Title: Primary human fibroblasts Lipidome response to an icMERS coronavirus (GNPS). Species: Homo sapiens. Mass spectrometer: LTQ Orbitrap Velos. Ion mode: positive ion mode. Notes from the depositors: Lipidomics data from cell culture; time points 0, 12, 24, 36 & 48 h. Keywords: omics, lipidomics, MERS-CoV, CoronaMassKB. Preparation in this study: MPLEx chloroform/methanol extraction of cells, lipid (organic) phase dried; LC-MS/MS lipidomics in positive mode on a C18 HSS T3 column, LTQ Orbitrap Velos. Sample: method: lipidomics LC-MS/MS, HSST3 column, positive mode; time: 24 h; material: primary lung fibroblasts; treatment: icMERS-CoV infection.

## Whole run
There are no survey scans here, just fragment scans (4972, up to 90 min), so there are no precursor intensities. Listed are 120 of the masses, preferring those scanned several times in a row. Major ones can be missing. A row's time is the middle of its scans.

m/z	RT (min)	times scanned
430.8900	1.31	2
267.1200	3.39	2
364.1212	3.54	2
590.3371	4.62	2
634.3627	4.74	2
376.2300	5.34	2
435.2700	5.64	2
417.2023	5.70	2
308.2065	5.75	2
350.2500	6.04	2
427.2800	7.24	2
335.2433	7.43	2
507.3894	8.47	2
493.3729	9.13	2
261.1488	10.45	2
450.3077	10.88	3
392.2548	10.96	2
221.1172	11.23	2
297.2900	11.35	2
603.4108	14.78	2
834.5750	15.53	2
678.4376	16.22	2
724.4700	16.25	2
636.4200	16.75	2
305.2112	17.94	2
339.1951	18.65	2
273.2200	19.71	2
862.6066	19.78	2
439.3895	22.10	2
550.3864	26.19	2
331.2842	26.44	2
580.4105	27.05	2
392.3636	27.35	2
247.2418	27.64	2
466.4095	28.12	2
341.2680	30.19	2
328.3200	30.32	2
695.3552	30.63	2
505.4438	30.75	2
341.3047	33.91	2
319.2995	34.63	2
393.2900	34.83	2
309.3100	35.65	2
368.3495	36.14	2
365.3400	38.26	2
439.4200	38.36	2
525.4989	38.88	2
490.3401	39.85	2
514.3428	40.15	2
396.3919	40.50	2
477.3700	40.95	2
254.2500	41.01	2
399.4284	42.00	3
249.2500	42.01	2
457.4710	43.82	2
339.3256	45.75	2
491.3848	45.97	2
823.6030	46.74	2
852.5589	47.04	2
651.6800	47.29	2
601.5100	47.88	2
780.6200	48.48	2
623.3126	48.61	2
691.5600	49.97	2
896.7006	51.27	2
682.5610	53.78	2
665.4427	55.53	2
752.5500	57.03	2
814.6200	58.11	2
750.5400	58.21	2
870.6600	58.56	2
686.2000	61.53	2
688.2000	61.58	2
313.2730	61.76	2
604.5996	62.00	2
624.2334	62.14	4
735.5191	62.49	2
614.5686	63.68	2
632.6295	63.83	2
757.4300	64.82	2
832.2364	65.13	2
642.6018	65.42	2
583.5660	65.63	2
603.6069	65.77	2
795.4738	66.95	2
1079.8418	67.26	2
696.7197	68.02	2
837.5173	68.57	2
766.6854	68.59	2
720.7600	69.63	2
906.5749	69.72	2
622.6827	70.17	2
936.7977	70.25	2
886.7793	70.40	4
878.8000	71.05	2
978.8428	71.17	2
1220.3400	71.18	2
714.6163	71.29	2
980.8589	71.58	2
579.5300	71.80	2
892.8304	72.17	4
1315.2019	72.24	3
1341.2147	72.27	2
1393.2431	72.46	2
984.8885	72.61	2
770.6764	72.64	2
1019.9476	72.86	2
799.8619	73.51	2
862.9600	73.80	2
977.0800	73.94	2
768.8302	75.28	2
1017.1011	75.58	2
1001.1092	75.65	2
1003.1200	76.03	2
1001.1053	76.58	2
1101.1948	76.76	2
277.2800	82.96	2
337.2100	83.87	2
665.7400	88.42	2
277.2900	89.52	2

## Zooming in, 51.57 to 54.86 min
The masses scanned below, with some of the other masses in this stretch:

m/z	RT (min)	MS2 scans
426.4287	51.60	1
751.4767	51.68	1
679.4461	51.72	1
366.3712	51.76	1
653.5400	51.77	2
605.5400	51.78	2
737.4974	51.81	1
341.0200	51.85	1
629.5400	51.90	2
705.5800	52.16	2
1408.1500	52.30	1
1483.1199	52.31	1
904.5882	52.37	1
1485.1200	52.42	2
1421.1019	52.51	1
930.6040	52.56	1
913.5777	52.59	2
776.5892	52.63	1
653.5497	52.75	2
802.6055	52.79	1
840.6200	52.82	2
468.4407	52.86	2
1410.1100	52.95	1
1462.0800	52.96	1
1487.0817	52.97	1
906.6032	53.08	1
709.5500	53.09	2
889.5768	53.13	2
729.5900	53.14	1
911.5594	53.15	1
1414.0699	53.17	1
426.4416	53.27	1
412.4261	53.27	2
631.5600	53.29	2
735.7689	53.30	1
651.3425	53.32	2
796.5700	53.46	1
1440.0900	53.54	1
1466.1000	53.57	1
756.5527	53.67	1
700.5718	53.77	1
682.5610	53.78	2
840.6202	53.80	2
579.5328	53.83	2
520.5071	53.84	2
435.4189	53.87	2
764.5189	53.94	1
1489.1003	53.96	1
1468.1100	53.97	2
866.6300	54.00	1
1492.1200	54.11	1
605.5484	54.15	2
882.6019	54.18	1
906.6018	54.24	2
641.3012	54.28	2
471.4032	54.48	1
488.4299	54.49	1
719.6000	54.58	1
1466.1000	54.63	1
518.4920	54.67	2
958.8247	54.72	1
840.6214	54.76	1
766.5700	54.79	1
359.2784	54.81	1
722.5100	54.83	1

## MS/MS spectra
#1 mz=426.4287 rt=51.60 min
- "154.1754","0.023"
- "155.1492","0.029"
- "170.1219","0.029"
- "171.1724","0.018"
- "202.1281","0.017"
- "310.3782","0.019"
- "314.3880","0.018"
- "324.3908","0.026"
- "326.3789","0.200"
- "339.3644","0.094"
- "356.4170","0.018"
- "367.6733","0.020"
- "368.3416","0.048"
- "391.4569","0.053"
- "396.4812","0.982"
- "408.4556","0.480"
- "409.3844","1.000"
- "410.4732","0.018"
Composition C27H56NO2+; not identified further. A better scan would help confirm this. Some main peaks are unassigned, so the spectrum may be mixed.

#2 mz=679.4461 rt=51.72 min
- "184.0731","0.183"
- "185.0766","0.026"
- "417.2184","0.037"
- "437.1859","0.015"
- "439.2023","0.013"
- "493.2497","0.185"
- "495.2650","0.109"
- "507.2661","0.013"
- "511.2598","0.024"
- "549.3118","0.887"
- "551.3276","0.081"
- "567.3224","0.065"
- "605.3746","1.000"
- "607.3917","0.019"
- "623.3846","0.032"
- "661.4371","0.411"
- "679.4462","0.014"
Losses from the precursor: H2O to 661.4371. Tentative formulas, best first: C44H59N2O4+ 0.23.

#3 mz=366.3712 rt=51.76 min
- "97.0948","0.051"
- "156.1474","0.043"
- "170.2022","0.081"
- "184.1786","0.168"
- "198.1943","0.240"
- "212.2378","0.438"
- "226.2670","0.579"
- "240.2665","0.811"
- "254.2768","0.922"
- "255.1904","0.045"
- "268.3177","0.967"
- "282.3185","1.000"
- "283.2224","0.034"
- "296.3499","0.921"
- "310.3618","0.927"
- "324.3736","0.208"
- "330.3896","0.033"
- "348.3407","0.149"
Ion formula probably C24H48NO+. A better scan would help confirm this. Some main peaks are unassigned, so the spectrum may be mixed.

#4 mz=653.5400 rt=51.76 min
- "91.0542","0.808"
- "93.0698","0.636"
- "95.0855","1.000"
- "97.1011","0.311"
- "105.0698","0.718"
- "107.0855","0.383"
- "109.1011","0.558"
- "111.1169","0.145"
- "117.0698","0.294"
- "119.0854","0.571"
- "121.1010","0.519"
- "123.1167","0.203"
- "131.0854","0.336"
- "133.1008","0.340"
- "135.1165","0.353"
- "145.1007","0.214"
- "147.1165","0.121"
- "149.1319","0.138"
Fragments with one fitting formula: 111.1169 C8H15+, 97.1011 C7H13+. Tentative formulas, best first: C39H73O7+ 0.10.

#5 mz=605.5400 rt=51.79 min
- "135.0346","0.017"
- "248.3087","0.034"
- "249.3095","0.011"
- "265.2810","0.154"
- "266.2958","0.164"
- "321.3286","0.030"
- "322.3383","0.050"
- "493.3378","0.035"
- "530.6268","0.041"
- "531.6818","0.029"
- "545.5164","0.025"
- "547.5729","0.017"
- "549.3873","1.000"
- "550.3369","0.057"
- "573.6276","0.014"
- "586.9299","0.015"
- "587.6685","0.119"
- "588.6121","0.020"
Ion formula probably C39H71O4+. What was isolated is the M+2 isotope of that ion.

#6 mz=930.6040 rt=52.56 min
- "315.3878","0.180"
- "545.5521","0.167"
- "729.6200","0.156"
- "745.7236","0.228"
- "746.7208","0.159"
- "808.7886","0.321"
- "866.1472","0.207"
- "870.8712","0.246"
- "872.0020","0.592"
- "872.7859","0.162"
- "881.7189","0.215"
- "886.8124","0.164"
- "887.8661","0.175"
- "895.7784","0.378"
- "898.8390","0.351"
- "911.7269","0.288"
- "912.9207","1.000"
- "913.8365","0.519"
Ion formula probably C49H89NO13P+. Some main peaks are unassigned, so the spectrum may be mixed.

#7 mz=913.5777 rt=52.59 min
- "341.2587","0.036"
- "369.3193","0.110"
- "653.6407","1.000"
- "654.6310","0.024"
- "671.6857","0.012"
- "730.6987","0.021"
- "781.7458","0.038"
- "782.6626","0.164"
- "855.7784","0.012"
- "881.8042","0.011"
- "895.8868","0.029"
Composition C49H86O13P+; not identified further. A better scan would help confirm this. Some main peaks are unassigned, so the spectrum may be mixed.

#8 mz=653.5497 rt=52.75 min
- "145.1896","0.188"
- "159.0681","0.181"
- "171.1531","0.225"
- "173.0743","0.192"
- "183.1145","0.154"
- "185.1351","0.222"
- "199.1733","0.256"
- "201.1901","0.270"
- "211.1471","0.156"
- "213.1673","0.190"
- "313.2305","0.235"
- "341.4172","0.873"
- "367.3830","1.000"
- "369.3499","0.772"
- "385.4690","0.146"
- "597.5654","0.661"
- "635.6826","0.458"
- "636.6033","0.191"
Composition C43H73O4+; not identified further. A better scan would help confirm this.

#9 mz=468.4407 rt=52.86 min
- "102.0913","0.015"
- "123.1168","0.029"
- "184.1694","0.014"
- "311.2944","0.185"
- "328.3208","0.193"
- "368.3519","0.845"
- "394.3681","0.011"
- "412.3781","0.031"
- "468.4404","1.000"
Ion formula probably C29H58NO3+. Confidence 0.60.
Annotated peaks:
468.4404 precursor
368.3519 C23H46NO2+ (C6H12O lost)
328.3208 C20H42NO2+ (C9H16O lost)
311.2944 C20H39O2+ (C9H19NO lost)
Ranked candidates for C29H57NO3 [M+H]+:
CCCCCCCCCCCCCCCCCC(=O)OCCN1C(C)(C)CC(O)CC1(C)C, p=40%
other, p=60%

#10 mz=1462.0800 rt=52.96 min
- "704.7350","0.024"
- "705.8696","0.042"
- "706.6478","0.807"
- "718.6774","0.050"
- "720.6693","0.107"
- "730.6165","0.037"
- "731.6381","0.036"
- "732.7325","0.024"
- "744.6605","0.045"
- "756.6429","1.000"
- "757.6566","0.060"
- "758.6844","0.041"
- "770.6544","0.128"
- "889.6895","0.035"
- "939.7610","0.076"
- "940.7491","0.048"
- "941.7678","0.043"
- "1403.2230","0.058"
Ion formula probably C78H156N2NaO16P2+. Another ion of the same compound would help confirm this. Some main peaks are unassigned, so the spectrum may be mixed.

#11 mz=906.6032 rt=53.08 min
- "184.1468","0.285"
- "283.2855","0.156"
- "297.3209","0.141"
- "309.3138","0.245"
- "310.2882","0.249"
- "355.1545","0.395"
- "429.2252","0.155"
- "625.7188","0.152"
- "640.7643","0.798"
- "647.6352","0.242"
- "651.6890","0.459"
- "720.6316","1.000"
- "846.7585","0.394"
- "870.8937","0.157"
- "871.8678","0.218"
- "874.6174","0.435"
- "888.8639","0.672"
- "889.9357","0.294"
Composition C47H89NO13P+; not identified further. Another ion of the same compound would help confirm this.

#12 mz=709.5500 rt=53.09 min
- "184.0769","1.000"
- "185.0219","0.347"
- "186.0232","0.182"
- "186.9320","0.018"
Likely the lipid PC 29:0 (C37H74NO8P, [M+NH4]+). Confidence 0.81.
Annotated peaks:
184.0769 C12H10NO+

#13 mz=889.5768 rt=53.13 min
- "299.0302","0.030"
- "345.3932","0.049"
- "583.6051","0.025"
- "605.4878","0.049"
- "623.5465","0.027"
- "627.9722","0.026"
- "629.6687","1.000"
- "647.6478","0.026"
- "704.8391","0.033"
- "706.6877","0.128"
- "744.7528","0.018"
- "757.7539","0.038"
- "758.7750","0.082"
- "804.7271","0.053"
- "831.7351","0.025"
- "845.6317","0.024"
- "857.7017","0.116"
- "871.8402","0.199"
Composition C47H86O13P+; not identified further. A better scan would help confirm this. Some main peaks are unassigned, so the spectrum may be mixed.

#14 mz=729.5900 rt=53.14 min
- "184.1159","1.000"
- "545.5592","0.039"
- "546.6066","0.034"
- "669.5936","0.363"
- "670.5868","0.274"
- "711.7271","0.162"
Ion formula probably C41H82N2O6P+. A better scan would help confirm this. Some main peaks are unassigned, so the spectrum may be mixed.

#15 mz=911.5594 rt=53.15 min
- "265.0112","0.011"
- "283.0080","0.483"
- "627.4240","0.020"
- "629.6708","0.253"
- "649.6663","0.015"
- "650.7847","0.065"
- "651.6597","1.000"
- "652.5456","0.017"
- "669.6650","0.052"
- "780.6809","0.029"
Ion formula probably C47H85NaO13P+. A better scan would help confirm this. Some main peaks are unassigned, so the spectrum may be mixed.

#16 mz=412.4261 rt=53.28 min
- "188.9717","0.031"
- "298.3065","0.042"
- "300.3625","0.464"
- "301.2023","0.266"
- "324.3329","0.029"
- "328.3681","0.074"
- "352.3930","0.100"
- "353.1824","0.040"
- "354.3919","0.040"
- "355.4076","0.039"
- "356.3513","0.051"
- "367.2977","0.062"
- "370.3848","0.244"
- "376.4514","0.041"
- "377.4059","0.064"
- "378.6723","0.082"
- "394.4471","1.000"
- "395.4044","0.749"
Ion formula probably C25H54N3O+. A better scan would help confirm this.

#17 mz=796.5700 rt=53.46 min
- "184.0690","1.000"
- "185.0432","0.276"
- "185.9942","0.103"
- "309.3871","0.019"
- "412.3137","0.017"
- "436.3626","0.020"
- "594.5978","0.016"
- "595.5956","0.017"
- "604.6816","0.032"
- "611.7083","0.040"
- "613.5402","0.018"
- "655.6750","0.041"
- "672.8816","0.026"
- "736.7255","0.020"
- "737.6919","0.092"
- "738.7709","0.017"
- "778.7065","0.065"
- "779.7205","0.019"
Ion formula probably C48H78NO8+. Some main peaks are unassigned, so the spectrum may be mixed.

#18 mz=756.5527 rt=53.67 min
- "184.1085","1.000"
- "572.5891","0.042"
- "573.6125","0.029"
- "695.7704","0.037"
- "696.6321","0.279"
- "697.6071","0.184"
Ion formula probably C42H79NO8P+. Confidence 0.59.
Annotated peaks:
184.1085 C6H19NO3P+

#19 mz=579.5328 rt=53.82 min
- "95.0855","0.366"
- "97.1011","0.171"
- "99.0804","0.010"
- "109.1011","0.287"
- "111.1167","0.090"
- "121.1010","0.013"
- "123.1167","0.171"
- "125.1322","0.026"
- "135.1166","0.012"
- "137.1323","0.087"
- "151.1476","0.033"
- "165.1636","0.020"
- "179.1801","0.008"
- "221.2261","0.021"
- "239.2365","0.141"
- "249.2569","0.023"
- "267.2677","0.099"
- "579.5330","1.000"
Ion formula probably C37H71O4+.
Annotated peaks:
579.5330 precursor
267.2677 C18H35O+
249.2569 C18H33+
239.2365 C16H31O+
221.2261 C16H29+
165.1636 C12H21+
151.1476 C11H19+
137.1323 C10H17+
125.1322 C9H17+
123.1167 C9H15+
111.1167 C8H15+
109.1011 C8H13+
97.1011 C7H13+
95.0855 C7H11+

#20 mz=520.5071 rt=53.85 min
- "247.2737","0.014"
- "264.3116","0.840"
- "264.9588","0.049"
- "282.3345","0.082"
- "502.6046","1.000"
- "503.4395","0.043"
Composition C34H66NO2+; not identified further. A better scan would help confirm this. Some main peaks are unassigned, so the spectrum may be mixed.

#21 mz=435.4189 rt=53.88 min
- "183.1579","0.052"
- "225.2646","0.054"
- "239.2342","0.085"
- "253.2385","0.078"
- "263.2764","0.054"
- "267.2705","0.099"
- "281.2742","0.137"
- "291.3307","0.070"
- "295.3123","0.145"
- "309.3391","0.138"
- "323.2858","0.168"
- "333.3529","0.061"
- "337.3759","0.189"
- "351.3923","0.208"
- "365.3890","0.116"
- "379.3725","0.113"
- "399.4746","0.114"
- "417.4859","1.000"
Composition C29H55O2+; not identified further. A better scan would help confirm this. Some main peaks are unassigned, so the spectrum may be mixed.

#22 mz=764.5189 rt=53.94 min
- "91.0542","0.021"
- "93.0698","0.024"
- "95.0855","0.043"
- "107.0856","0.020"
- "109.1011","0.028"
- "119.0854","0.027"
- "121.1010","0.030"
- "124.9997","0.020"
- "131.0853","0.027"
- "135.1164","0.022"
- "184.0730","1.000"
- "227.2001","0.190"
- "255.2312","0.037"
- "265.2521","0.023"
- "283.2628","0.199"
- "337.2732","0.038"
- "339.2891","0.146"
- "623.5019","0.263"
Ion formula probably C41H76NNaO8P+. Another ion of the same compound would help confirm this. Confidence 0.67.
Annotated peaks:
283.2628 C18H35O2+
227.2001 C14H27O2+
95.0855 C7H11+

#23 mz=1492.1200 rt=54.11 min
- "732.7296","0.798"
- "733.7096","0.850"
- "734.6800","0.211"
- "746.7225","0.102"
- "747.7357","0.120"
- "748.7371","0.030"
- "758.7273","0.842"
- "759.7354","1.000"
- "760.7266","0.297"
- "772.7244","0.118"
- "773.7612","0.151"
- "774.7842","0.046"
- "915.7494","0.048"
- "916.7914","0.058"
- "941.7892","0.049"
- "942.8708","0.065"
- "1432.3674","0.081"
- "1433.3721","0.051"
Ion formula probably C82H161N2O16P2+. Another ion of the same compound would help confirm this. Some main peaks are unassigned, so the spectrum may be mixed.

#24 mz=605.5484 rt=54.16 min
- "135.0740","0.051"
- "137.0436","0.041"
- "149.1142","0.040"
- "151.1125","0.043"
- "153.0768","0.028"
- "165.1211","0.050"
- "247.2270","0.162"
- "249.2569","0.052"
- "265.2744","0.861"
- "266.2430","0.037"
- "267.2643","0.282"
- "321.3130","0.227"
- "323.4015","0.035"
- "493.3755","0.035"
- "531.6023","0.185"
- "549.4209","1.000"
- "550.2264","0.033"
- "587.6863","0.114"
Ion formula probably C39H73O4+.

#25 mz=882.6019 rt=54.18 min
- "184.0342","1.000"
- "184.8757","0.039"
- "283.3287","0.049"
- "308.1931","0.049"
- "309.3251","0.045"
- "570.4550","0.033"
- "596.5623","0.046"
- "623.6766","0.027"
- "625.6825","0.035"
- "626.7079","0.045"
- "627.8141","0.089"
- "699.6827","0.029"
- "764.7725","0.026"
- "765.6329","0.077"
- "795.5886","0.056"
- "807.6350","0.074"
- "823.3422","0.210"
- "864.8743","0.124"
Ion formula probably C52H85NO8P+.

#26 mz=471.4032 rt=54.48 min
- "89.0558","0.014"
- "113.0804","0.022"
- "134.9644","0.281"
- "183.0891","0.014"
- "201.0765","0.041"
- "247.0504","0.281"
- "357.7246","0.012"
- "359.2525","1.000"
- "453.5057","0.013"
Composition C28H55O5+; not identified further. A better scan would help confirm this. Some main peaks are unassigned, so the spectrum may be mixed.

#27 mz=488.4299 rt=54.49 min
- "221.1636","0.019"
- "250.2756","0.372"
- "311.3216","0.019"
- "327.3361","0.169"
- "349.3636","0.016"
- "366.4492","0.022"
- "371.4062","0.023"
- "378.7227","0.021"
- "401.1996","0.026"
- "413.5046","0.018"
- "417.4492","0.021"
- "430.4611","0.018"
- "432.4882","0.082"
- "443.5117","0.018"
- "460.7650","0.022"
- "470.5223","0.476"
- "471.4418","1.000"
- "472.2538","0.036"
Ion formula probably C28H58NO5+. Another ion of the same compound would help confirm this. Some main peaks are unassigned, so the spectrum may be mixed.

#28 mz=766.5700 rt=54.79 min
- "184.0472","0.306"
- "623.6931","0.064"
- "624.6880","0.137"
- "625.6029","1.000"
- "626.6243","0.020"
Ion formula probably C44H81NO7P+. A better scan would help confirm this.

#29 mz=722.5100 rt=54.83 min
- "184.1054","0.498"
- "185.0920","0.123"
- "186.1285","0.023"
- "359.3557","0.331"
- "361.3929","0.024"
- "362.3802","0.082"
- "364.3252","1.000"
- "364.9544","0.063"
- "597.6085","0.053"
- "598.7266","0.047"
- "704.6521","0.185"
Composition C41H73NO7P+; not identified further. A better scan would help confirm this. Confidence 0.97.
Annotated peaks:
362.3802 C25H48N+
185.0920 C6H18O4P+

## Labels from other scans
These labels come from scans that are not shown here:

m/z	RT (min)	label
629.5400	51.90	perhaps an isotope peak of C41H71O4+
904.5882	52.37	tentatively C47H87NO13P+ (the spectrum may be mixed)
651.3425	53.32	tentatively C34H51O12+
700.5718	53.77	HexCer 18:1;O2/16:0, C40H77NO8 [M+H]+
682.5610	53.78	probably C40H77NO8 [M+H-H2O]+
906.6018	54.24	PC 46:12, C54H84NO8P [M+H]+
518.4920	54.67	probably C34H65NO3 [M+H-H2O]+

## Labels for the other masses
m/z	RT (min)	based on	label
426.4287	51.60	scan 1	probably C27H56NO2+ (the spectrum may be mixed)
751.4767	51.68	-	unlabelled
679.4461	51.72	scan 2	unlabelled
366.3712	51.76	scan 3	tentatively C24H48NO+ (the spectrum may be mixed)
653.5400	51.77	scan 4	unlabelled
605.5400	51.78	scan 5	perhaps an isotope peak of C39H71O4+
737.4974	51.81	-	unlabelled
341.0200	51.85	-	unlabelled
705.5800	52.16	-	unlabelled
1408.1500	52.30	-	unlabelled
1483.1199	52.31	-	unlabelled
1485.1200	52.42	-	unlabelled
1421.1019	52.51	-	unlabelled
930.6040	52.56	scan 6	tentatively C49H89NO13P+ (the spectrum may be mixed)
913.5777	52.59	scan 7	probably C49H86O13P+ (the spectrum may be mixed)
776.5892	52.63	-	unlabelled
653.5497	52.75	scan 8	probably C43H73O4+
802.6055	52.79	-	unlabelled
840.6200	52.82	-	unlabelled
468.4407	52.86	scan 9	tentatively C29H58NO3+
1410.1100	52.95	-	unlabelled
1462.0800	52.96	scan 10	tentatively C78H156N2NaO16P2+ (the spectrum may be mixed)
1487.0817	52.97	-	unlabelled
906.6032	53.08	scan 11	probably C47H89NO13P+
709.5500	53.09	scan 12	likely PC 29:0, C37H74NO8P [M+NH4]+
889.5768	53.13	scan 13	probably C47H86O13P+ (the spectrum may be mixed)
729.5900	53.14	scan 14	tentatively C41H82N2O6P+ (the spectrum may be mixed)
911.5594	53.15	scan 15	tentatively C47H85NaO13P+ (the spectrum may be mixed)
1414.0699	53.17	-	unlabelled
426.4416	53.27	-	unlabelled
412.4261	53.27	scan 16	tentatively C25H54N3O+
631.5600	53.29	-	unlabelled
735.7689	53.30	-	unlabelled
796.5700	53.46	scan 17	tentatively C48H78NO8+ (the spectrum may be mixed)
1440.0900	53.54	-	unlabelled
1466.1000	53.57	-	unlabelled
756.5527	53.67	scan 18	tentatively C42H79NO8P+
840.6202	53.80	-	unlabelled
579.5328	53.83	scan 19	tentatively C37H71O4+
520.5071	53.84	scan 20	probably C34H66NO2+ (the spectrum may be mixed)
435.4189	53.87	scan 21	probably C29H55O2+ (the spectrum may be mixed)
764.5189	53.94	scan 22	tentatively C41H76NNaO8P+
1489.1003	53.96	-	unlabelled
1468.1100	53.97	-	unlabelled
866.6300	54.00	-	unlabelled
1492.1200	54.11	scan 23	tentatively C82H161N2O16P2+ (the spectrum may be mixed)
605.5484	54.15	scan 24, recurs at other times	tentatively C39H73O4+ (perhaps background, or a peak's tail)
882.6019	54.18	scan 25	tentatively C52H85NO8P+
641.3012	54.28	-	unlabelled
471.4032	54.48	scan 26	probably C28H55O5+ (the spectrum may be mixed)
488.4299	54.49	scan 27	tentatively C28H58NO5+ (the spectrum may be mixed)
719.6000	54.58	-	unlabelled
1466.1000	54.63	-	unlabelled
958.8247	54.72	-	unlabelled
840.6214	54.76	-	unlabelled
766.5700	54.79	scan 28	tentatively C44H81NO7P+
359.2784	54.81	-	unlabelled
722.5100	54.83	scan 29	probably C41H73NO7P+